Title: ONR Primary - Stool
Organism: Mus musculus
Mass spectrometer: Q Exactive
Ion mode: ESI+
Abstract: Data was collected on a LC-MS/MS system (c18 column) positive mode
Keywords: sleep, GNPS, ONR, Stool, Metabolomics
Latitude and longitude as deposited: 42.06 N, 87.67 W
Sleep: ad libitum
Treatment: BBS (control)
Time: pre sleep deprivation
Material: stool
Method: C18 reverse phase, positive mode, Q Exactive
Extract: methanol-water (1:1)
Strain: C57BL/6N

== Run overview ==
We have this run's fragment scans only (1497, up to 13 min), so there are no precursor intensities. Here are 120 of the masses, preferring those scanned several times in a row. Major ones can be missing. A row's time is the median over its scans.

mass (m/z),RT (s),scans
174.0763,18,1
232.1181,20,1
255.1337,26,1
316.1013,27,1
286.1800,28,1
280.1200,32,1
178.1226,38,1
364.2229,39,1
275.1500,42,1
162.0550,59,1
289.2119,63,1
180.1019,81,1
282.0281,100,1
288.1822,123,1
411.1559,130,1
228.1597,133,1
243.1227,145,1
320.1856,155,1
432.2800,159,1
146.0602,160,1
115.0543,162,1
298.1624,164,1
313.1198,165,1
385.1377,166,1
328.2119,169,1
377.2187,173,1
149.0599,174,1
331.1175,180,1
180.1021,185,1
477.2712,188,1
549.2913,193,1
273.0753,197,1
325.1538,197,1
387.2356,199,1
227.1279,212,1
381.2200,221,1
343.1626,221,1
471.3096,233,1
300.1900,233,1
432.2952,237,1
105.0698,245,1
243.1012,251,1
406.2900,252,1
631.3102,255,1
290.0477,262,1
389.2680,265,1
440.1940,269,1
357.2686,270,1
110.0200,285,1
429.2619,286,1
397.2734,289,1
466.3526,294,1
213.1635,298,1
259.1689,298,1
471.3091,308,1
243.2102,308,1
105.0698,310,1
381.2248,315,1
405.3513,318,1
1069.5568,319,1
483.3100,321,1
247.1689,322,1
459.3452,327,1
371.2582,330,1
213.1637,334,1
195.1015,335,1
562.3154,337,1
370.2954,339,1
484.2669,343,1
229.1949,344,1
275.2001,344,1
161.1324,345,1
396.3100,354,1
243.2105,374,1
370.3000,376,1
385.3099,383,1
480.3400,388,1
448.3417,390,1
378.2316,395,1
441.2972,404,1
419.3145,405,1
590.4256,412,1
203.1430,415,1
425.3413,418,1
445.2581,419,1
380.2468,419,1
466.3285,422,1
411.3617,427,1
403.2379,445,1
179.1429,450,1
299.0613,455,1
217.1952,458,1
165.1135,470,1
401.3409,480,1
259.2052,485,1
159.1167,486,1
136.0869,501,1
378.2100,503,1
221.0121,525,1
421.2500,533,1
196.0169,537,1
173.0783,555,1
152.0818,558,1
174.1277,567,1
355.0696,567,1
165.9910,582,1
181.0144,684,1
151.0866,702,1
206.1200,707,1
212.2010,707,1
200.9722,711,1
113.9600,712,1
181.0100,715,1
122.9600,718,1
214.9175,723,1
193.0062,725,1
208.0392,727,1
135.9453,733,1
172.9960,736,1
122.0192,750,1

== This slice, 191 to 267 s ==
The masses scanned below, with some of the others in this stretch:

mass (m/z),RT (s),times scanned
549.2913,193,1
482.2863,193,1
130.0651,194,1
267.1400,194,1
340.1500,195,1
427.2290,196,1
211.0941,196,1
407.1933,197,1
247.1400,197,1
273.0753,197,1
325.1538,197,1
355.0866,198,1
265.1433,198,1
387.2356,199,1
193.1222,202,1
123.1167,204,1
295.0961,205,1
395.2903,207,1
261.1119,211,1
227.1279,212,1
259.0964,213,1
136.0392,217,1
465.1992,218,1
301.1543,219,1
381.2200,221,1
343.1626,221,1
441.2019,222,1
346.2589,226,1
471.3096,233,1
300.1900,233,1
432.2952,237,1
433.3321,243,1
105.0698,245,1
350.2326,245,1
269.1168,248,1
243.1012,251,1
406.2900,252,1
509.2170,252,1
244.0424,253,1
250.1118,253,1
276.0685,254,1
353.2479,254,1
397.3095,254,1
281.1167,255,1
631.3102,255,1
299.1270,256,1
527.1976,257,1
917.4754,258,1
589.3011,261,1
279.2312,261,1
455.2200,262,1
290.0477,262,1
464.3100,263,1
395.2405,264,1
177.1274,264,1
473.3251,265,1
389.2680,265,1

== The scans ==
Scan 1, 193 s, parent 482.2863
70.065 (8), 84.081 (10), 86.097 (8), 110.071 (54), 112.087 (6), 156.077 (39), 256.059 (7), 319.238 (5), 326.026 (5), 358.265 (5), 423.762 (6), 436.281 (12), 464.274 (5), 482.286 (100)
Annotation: Ion C24H40N3O7+, likely [M+H]+ of C24H39N3O7; structure open. This scan alone may not settle the call. Confidence 0.74.
Peak formulas, by exact mass: 70.065 C4H8N+ | 84.081 C5H10N+ | 86.097 C5H12N+ | 110.071 C5H8N3+ | 112.087 C5H10N3+ | 156.077 C6H10N3O2+ | 256.059 C11H12O7+• | 319.238 C19H31N2O2+ | 436.281 C23H38N3O5+ | 464.274 C24H38N3O6+ | 482.286 C24H40N3O7+ precursor

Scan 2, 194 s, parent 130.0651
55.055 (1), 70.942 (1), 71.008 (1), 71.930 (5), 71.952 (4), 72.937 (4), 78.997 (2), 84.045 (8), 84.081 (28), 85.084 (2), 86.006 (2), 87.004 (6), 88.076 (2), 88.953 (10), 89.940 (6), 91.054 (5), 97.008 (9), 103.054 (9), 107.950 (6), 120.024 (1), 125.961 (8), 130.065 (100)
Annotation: The ion is C9H8N+. This scan alone may not settle the call.

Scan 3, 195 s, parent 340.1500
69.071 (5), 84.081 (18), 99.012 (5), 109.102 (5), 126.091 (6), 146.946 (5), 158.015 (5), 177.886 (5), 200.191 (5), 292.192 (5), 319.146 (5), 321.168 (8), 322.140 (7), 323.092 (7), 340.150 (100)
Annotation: Best ion formula, uncertain: C18H23NNaO4+. This scan alone may not settle the call. Confidence 0.82.
Peak formulas, by exact mass: 69.071 C5H9+ | 84.081 C5H10N+ | 109.102 C8H13+ | 126.091 C7H12NO+ | 322.140 C18H21NNaO3+ | 340.150 C18H23NNaO4+ precursor

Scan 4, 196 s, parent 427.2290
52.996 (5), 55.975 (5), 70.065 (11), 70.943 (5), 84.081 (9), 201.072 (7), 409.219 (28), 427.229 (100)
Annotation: Mass differences fit H2O to 409.219. Low-mass fragments fit 84.081 C5H10N+, 70.065 C4H8N+. Possible markers: 84.081 (lysine or pipecolate immonium), 70.065 (proline immonium). Candidate ion formulas, none certain: C17H35N2O10+, score 0.45. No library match.

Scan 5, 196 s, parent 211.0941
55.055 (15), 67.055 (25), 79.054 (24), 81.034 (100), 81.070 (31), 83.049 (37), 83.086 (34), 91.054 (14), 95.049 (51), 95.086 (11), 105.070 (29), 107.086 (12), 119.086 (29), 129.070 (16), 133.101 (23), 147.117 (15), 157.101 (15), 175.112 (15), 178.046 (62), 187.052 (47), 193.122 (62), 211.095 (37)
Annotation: Best ion formula, uncertain: C9H16NaO4+. Confidence 0.76.
Peak formulas, by exact mass: 55.055 C4H7+ | 67.055 C5H7+ | 79.054 C6H7+ | 81.034 C5H5O+ | 81.070 C6H9+ | 83.049 C5H7O+ | 83.086 C6H11+ | 91.054 C7H7+ | 95.049 C6H7O+ | 95.086 C7H11+ | 105.070 C8H9+ | 107.086 C8H11+ | 119.086 C9H11+ | 211.095 C9H16NaO4+ precursor
Structure candidates for C9H16O4 [M+Na]+, most likely first: Azelaic acid, O=C(O)CCCCCCCC(=O)O 27% | Suberic acid monomethyl ester, COC(=O)CCCCCCC(=O)O 4% | none of these 69%

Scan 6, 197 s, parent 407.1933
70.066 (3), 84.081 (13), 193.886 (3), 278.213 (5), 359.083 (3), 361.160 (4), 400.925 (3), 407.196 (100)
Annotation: The ion is C22H28N2NaO4+. This ion alone may not settle the call.

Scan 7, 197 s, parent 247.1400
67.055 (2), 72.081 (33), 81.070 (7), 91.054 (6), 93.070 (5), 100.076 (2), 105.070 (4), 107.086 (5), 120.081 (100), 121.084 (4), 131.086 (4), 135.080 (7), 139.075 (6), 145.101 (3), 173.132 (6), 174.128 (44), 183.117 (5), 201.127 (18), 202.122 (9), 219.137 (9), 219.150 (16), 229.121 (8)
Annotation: Best ion formula, uncertain: C9H19N4O4+. The call may need more than this one scan. Confidence 0.63.
Peak formulas, by exact mass: 72.081 C4H10N+ | 81.070 C6H9+ | 91.054 C7H7+ | 93.070 C7H9+ | 120.081 C8H10N+
Structure candidates for C9H18N4O4 [M+H]+, most likely first: CC(O)C(=O)NC(CCCNC(=N)N)C(=O)O (in silico) 10% | none of these 90%

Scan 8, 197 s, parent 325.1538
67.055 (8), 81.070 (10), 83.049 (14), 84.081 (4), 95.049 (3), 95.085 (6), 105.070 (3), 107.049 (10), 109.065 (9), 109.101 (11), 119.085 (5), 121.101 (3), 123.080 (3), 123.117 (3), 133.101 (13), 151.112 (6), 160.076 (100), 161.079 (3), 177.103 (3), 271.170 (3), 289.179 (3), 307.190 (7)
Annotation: Low-mass fragments fit 133.101 C10H13+, 119.085 C9H11+, 109.101 C8H13+, 109.065 C7H9O+, 107.049 C7H7O+, 95.085 C7H11+, 83.049 C5H7O+, 81.070 C6H9+, 67.055 C5H7+. Candidate ion formulas, none certain: C19H21N2O3+, score 0.48. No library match.

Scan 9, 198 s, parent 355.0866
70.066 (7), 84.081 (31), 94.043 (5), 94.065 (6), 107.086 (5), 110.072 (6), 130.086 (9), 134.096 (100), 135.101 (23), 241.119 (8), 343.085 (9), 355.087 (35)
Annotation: Low-mass fragments fit 134.096 C9H12N+, 130.086 C6H12NO2+, 107.086 C8H11+, 94.065 C6H8N+, 84.081 C5H10N+, 70.066 C4H8N+. Possible markers: 84.081 (lysine or pipecolate immonium). Candidate ion formulas, none certain: C17H15N4O3S+, score 0.12. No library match.

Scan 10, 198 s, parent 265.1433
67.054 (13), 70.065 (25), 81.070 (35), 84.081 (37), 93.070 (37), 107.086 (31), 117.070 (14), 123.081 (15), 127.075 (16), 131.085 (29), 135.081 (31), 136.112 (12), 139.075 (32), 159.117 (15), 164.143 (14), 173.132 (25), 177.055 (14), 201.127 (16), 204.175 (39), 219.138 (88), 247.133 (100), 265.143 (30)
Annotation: Mass differences fit H2O to 247.133, CH2O2 to 219.138, CH2O2 + H2O to 201.127. Low-mass fragments fit 173.132 C13H17+, 159.117 C12H15+, 136.112 C9H14N+, 135.081 C9H11O+, 131.085 C10H11+, 127.075 C7H11O2+, 123.081 C8H11O+, 117.070 C9H9+, 107.086 C8H11+, 93.070 C7H9+, 84.081 C5H10N+, 81.070 C6H9+, 70.065 C4H8N+, 67.054 C5H7+. Possible markers: 84.081 (lysine or pipecolate immonium), 70.065 (proline immonium). Formula: undetermined. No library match.

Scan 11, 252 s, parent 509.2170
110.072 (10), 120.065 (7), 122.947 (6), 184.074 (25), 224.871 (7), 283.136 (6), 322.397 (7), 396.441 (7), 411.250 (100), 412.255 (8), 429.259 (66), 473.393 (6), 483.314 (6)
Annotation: The ion is C24H38NaO8S+. Confidence 0.95. Class: Steroids and steroid derivatives. This ion alone may not settle the call.
Peak formulas, by exact mass: 283.136 C15H23O3S+ | 411.250 C24H36NaO4+

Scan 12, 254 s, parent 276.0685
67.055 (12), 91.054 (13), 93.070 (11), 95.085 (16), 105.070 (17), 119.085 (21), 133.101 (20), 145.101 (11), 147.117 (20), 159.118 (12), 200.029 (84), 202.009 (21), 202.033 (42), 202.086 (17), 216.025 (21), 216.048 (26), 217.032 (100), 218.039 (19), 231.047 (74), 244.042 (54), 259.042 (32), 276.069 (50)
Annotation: The ion is C14H14NO3S+. Confidence 0.90.
Peak formulas, by exact mass: 67.055 C5H7+ | 91.054 C7H7+ | 93.070 C7H9+ | 105.070 C8H9+ | 119.085 C9H11+ | 145.101 C11H13+ | 200.029 C12H8OS+• | 202.009 C11H6O2S+• | 202.033 C11H8NOS+ | 202.086 C12H12NO2+ | 216.025 C12H8O2S+• | 216.048 C12H10NOS+ | 217.032 C12H9O2S+ | 218.039 C12H10O2S+• | 231.047 C13H11O2S+ | 244.042 C13H10NO2S+ | 259.042 C14H11O3S+ | 276.069 C14H14NO3S+ precursor

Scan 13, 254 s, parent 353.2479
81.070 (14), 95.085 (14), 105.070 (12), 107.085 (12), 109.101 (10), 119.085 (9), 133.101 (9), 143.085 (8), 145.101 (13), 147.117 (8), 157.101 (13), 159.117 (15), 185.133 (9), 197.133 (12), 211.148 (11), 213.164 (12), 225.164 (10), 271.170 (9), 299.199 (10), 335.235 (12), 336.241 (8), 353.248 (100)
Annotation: The ion is C24H33O2+. Confidence 0.96. Class: Steroids and steroid derivatives. Possibly formed in the source.
Peak formulas, by exact mass: 81.070 C6H9+ | 95.085 C7H11+ | 105.070 C8H9+ | 107.085 C8H11+ | 109.101 C8H13+ | 119.085 C9H11+ | 133.101 C10H13+ | 143.085 C11H11+ | 145.101 C11H13+ | 147.117 C11H15+ | 157.101 C12H13+ | 159.117 C12H15+ | 185.133 C14H17+ | 197.133 C15H17+ | 211.148 C16H19+ | 213.164 C16H21+ | 225.164 C17H21+ | 271.170 C18H23O2+ | 299.199 C20H27O2+ | 335.235 C24H31O+ | 353.248 C24H33O2+ precursor

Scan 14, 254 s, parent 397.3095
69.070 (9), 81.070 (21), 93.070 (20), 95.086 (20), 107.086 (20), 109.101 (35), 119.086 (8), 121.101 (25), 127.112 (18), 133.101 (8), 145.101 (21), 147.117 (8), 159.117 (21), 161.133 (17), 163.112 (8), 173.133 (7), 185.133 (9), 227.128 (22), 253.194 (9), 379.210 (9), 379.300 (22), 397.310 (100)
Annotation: The ion is C27H41O2+. Confidence 1.00.
Peak formulas, by exact mass: 69.070 C5H9+ | 81.070 C6H9+ | 93.070 C7H9+ | 95.086 C7H11+ | 107.086 C8H11+ | 109.101 C8H13+ | 119.086 C9H11+ | 121.101 C9H13+ | 127.112 C8H15O+ | 133.101 C10H13+ | 145.101 C11H13+ | 147.117 C11H15+ | 159.117 C12H15+ | 161.133 C12H17+ | 163.112 C11H15O+ | 173.133 C13H17+ | 185.133 C14H17+ | 253.194 C19H25+ | 379.300 C27H39O+ | 397.310 C27H41O2+ precursor

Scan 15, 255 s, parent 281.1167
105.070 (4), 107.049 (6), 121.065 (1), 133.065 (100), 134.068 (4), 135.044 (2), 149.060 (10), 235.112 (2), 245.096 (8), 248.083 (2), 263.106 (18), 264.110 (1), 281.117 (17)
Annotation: The ion is C18H17O3+. Confidence 0.98. Class: Furanoid lignans.
Peak formulas, by exact mass: 107.049 C7H7O+ | 133.065 C9H9O+ | 149.060 C9H9O2+ | 245.096 C18H13O+ | 263.106 C18H15O2+ | 281.117 C18H17O3+ precursor

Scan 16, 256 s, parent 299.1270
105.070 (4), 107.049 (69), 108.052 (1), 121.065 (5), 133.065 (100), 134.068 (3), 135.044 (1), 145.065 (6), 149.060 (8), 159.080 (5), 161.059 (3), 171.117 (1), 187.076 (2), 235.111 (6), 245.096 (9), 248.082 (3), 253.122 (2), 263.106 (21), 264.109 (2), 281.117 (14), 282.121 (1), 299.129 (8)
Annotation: Neutral formula C18H18O4 ([M+H]+); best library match Enterolactone, SMILES O=C1OCC(Cc2cccc(O)c2)C1Cc1cccc(O)c1. Class: Furanoid lignans.
Peak formulas, by exact mass: 105.070 C8H9+ | 107.049 C7H7O+ from *Cc1cccc(O)c1 | 121.065 C8H9O+ | 133.065 C9H9O+ | 135.044 C8H7O2+ | 145.065 C10H9O+ | 149.060 C9H9O2+ | 159.080 C11H11O+ | 161.059 C10H9O2+ | 187.076 C12H11O2+ | 235.111 C17H15O+ | 245.096 C18H13O+ | 253.122 C17H17O2+ | 263.106 C18H15O2+ | 281.117 C18H17O3+ | 299.129 C18H19O4+ precursor

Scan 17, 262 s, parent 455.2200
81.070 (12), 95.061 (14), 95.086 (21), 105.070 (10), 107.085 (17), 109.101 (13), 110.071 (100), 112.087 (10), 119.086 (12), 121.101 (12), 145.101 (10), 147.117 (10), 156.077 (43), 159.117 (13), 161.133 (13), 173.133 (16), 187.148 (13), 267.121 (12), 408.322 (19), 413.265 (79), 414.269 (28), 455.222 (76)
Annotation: Low-mass fragments fit 173.133 C13H17+, 161.133 C12H17+, 159.117 C12H15+, 156.077 C6H10N3O2+, 147.117 C11H15+, 145.101 C11H13+, 121.101 C9H13+, 119.086 C9H11+, 112.087 C5H10N3+, 110.071 C5H8N3+, 109.101 C8H13+, 107.085 C8H11+, 105.070 C8H9+, 95.086 C7H11+, 95.061 C5H7N2+, 81.070 C6H9+. Possible markers: 110.071 (histidine immonium). Formula: undetermined. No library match.

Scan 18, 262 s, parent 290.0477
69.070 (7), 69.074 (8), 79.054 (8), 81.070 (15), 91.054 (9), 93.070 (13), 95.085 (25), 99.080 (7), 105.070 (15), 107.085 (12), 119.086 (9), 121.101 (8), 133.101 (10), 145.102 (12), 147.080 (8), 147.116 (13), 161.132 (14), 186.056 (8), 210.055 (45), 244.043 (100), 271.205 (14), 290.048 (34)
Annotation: Mass differences fit CH2O2 to 244.043. Candidate ion formulas, none certain: C14H12NO4S+, score 0.67. The first would be C14H11NO4S as [M+H]+. If C14H12NO4S+: peaks explained: 244.043 C13H10NO2S+, 210.055 C13H8NO2+, 186.056 C11H8NO2+, 105.070 C8H9+, 91.054 C7H7+, 79.054 C6H7+. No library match.

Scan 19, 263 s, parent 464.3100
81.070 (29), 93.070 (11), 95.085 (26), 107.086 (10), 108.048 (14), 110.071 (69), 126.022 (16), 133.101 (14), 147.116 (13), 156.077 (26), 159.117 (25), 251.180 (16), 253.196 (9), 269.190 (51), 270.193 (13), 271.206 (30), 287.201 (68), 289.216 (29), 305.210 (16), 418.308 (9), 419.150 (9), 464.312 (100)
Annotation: Best ion formula, uncertain: C25H42N3O5+. Confidence 0.85. Class: Carboxylic acids and derivatives. This scan alone may not settle the call.
Peak formulas, by exact mass: 81.070 C6H9+ | 93.070 C7H9+ | 95.085 C7H11+ | 107.086 C8H11+ | 110.071 C5H8N3+ | 133.101 C10H13+ | 147.116 C11H15+ | 156.077 C6H10N3O2+ | 159.117 C12H15+ | 251.180 C19H23+ | 253.196 C19H25+ | 269.190 C19H25O+ | 271.206 C19H27O+ | 287.201 C19H27O2+ | 289.216 C19H29O2+ | 305.210 C19H29O3+ | 418.308 C24H40N3O3+ | 464.312 C25H42N3O5+ precursor

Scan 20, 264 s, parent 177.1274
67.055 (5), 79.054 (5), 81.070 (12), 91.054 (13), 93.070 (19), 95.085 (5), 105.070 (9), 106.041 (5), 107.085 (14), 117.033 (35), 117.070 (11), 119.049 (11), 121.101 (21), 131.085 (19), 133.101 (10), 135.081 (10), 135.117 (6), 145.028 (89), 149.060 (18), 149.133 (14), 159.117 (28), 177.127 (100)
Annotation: The ion is C12H17O+. Confidence 1.00.
Peak formulas, by exact mass: 67.055 C5H7+ | 79.054 C6H7+ | 81.070 C6H9+ | 91.054 C7H7+ | 93.070 C7H9+ | 95.085 C7H11+ | 105.070 C8H9+ | 107.085 C8H11+ | 117.070 C9H9+ | 119.049 C8H7O+ | 121.101 C9H13+ | 131.085 C10H11+ | 133.101 C10H13+ | 135.081 C9H11O+ | 135.117 C10H15+ | 149.133 C11H17+ | 159.117 C12H15+ | 177.127 C12H17O+ precursor

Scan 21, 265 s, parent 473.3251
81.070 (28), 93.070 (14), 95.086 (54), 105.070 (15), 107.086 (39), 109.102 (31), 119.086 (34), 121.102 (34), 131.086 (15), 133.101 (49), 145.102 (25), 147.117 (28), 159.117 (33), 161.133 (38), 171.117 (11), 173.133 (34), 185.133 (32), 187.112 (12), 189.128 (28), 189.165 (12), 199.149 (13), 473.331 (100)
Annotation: Candidate ion formulas, none certain: C29H45O5+, score 0.85. If C29H45O5+: peaks explained: 199.149 C15H19+, 189.165 C14H21+, 189.128 C13H17O+, 187.112 C13H15O+, 173.133 C13H17+, 171.117 C13H15+, 161.133 C12H17+, 159.117 C12H15+, 147.117 C11H15+, 145.102 C11H13+, 133.101 C10H13+, 131.086 C10H11+, 121.102 C9H13+, 119.086 C9H11+, 109.102 C8H13+, 107.086 C8H11+, 105.070 C8H9+, 95.086 C7H11+, 93.070 C7H9+, 81.070 C6H9+. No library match.

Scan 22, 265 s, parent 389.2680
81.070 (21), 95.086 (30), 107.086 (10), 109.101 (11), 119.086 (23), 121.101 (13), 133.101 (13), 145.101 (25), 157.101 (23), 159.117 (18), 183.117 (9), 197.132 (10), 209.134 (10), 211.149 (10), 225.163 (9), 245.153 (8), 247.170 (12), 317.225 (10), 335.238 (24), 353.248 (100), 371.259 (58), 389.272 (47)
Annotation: Ion C24H37O4+, likely [M+H-2H2O]+ of C24H40O6; structure open. Confidence 0.81. Class: Steroids and steroid derivatives.
Peak formulas, by exact mass: 81.070 C6H9+ | 95.086 C7H11+ | 107.086 C8H11+ | 109.101 C8H13+ | 119.086 C9H11+ | 121.101 C9H13+ | 133.101 C10H13+ | 145.101 C11H13+ | 157.101 C12H13+ | 159.117 C12H15+ | 183.117 C14H15+ | 197.132 C15H17+ | 211.149 C16H19+ | 225.163 C17H21+ | 245.153 C16H21O2+ | 247.170 C16H23O2+ | 317.225 C24H29+ | 335.238 C24H31O+ | 353.248 C24H33O2+ | 371.259 C24H35O3+ | 389.272 C24H37O4+ precursor
Structure candidates, most likely first: 3beta,7alpha,12alpha-Trihydroxychol-5-en-24-oic Acid, CC(CCC(=O)O)C1CCC2C3C(O)C=C4CC(O)CCC4(C)C3CC(O)C12C as [M+H-H2O]+ 11% | CC(CCC(=O)O)C1CCC2C3C(O)C(O)C4CC(O)CCC4(C)C3CC(O)C12C as [M+H-2H2O]+ 5% | CC(CCC(=O)O)C1CCC2C3C(=O)C(O)C4CC(O)CCC4(C)C3CCC12C as [M+H-H2O]+ 4% | none of these 80%

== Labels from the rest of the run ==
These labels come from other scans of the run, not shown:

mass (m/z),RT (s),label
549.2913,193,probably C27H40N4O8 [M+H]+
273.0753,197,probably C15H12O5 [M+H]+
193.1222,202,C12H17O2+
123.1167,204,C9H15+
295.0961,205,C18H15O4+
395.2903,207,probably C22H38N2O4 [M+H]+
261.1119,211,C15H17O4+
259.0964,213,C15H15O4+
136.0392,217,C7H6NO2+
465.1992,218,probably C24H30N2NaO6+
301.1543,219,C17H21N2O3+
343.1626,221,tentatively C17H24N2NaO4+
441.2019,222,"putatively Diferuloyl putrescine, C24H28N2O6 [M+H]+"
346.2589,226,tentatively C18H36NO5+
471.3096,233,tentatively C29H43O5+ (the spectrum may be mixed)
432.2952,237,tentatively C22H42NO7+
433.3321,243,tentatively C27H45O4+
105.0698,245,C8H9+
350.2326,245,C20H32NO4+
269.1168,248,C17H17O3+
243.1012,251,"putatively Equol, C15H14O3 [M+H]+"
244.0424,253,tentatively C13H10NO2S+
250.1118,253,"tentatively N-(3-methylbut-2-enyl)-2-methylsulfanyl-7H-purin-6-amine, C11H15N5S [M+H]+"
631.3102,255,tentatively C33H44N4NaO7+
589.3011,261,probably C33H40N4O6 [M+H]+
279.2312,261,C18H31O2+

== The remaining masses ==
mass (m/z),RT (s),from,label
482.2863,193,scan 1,probably C24H39N3O7 [M+H]+
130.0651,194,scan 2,probably C9H8N+
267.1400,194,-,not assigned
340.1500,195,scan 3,tentatively C18H23NNaO4+
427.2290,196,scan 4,not assigned
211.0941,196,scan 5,tentatively C9H16NaO4+
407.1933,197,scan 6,probably C22H28N2NaO4+
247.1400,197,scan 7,tentatively C9H19N4O4+
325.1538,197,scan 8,not assigned
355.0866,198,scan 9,not assigned
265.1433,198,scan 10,not assigned
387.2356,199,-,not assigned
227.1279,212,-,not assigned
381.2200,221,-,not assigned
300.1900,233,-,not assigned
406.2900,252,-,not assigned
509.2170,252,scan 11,probably C24H38NaO8S+
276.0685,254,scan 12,C14H14NO3S+
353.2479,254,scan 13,C24H33O2+
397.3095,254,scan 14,C27H41O2+
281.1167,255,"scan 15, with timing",probably [M+H-H2O]+ of the molecule that gives 299.1270 (putatively Enterolactone)
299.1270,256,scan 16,"putatively Enterolactone, C18H18O4 [M+H]+"
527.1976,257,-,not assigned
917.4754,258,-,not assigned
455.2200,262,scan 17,not assigned
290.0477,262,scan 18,not assigned
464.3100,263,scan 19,tentatively C25H42N3O5+
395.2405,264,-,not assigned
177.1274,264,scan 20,C12H17O+
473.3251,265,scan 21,not assigned
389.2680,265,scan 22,probably C24H40O6 [M+H-2H2O]+

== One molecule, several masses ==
- At 256 s, 2 masses probably come from one molecule, putatively Enterolactone (C18H18O4): 299.1270 [M+H]+ and 281.1167 [M+H-H2O]+.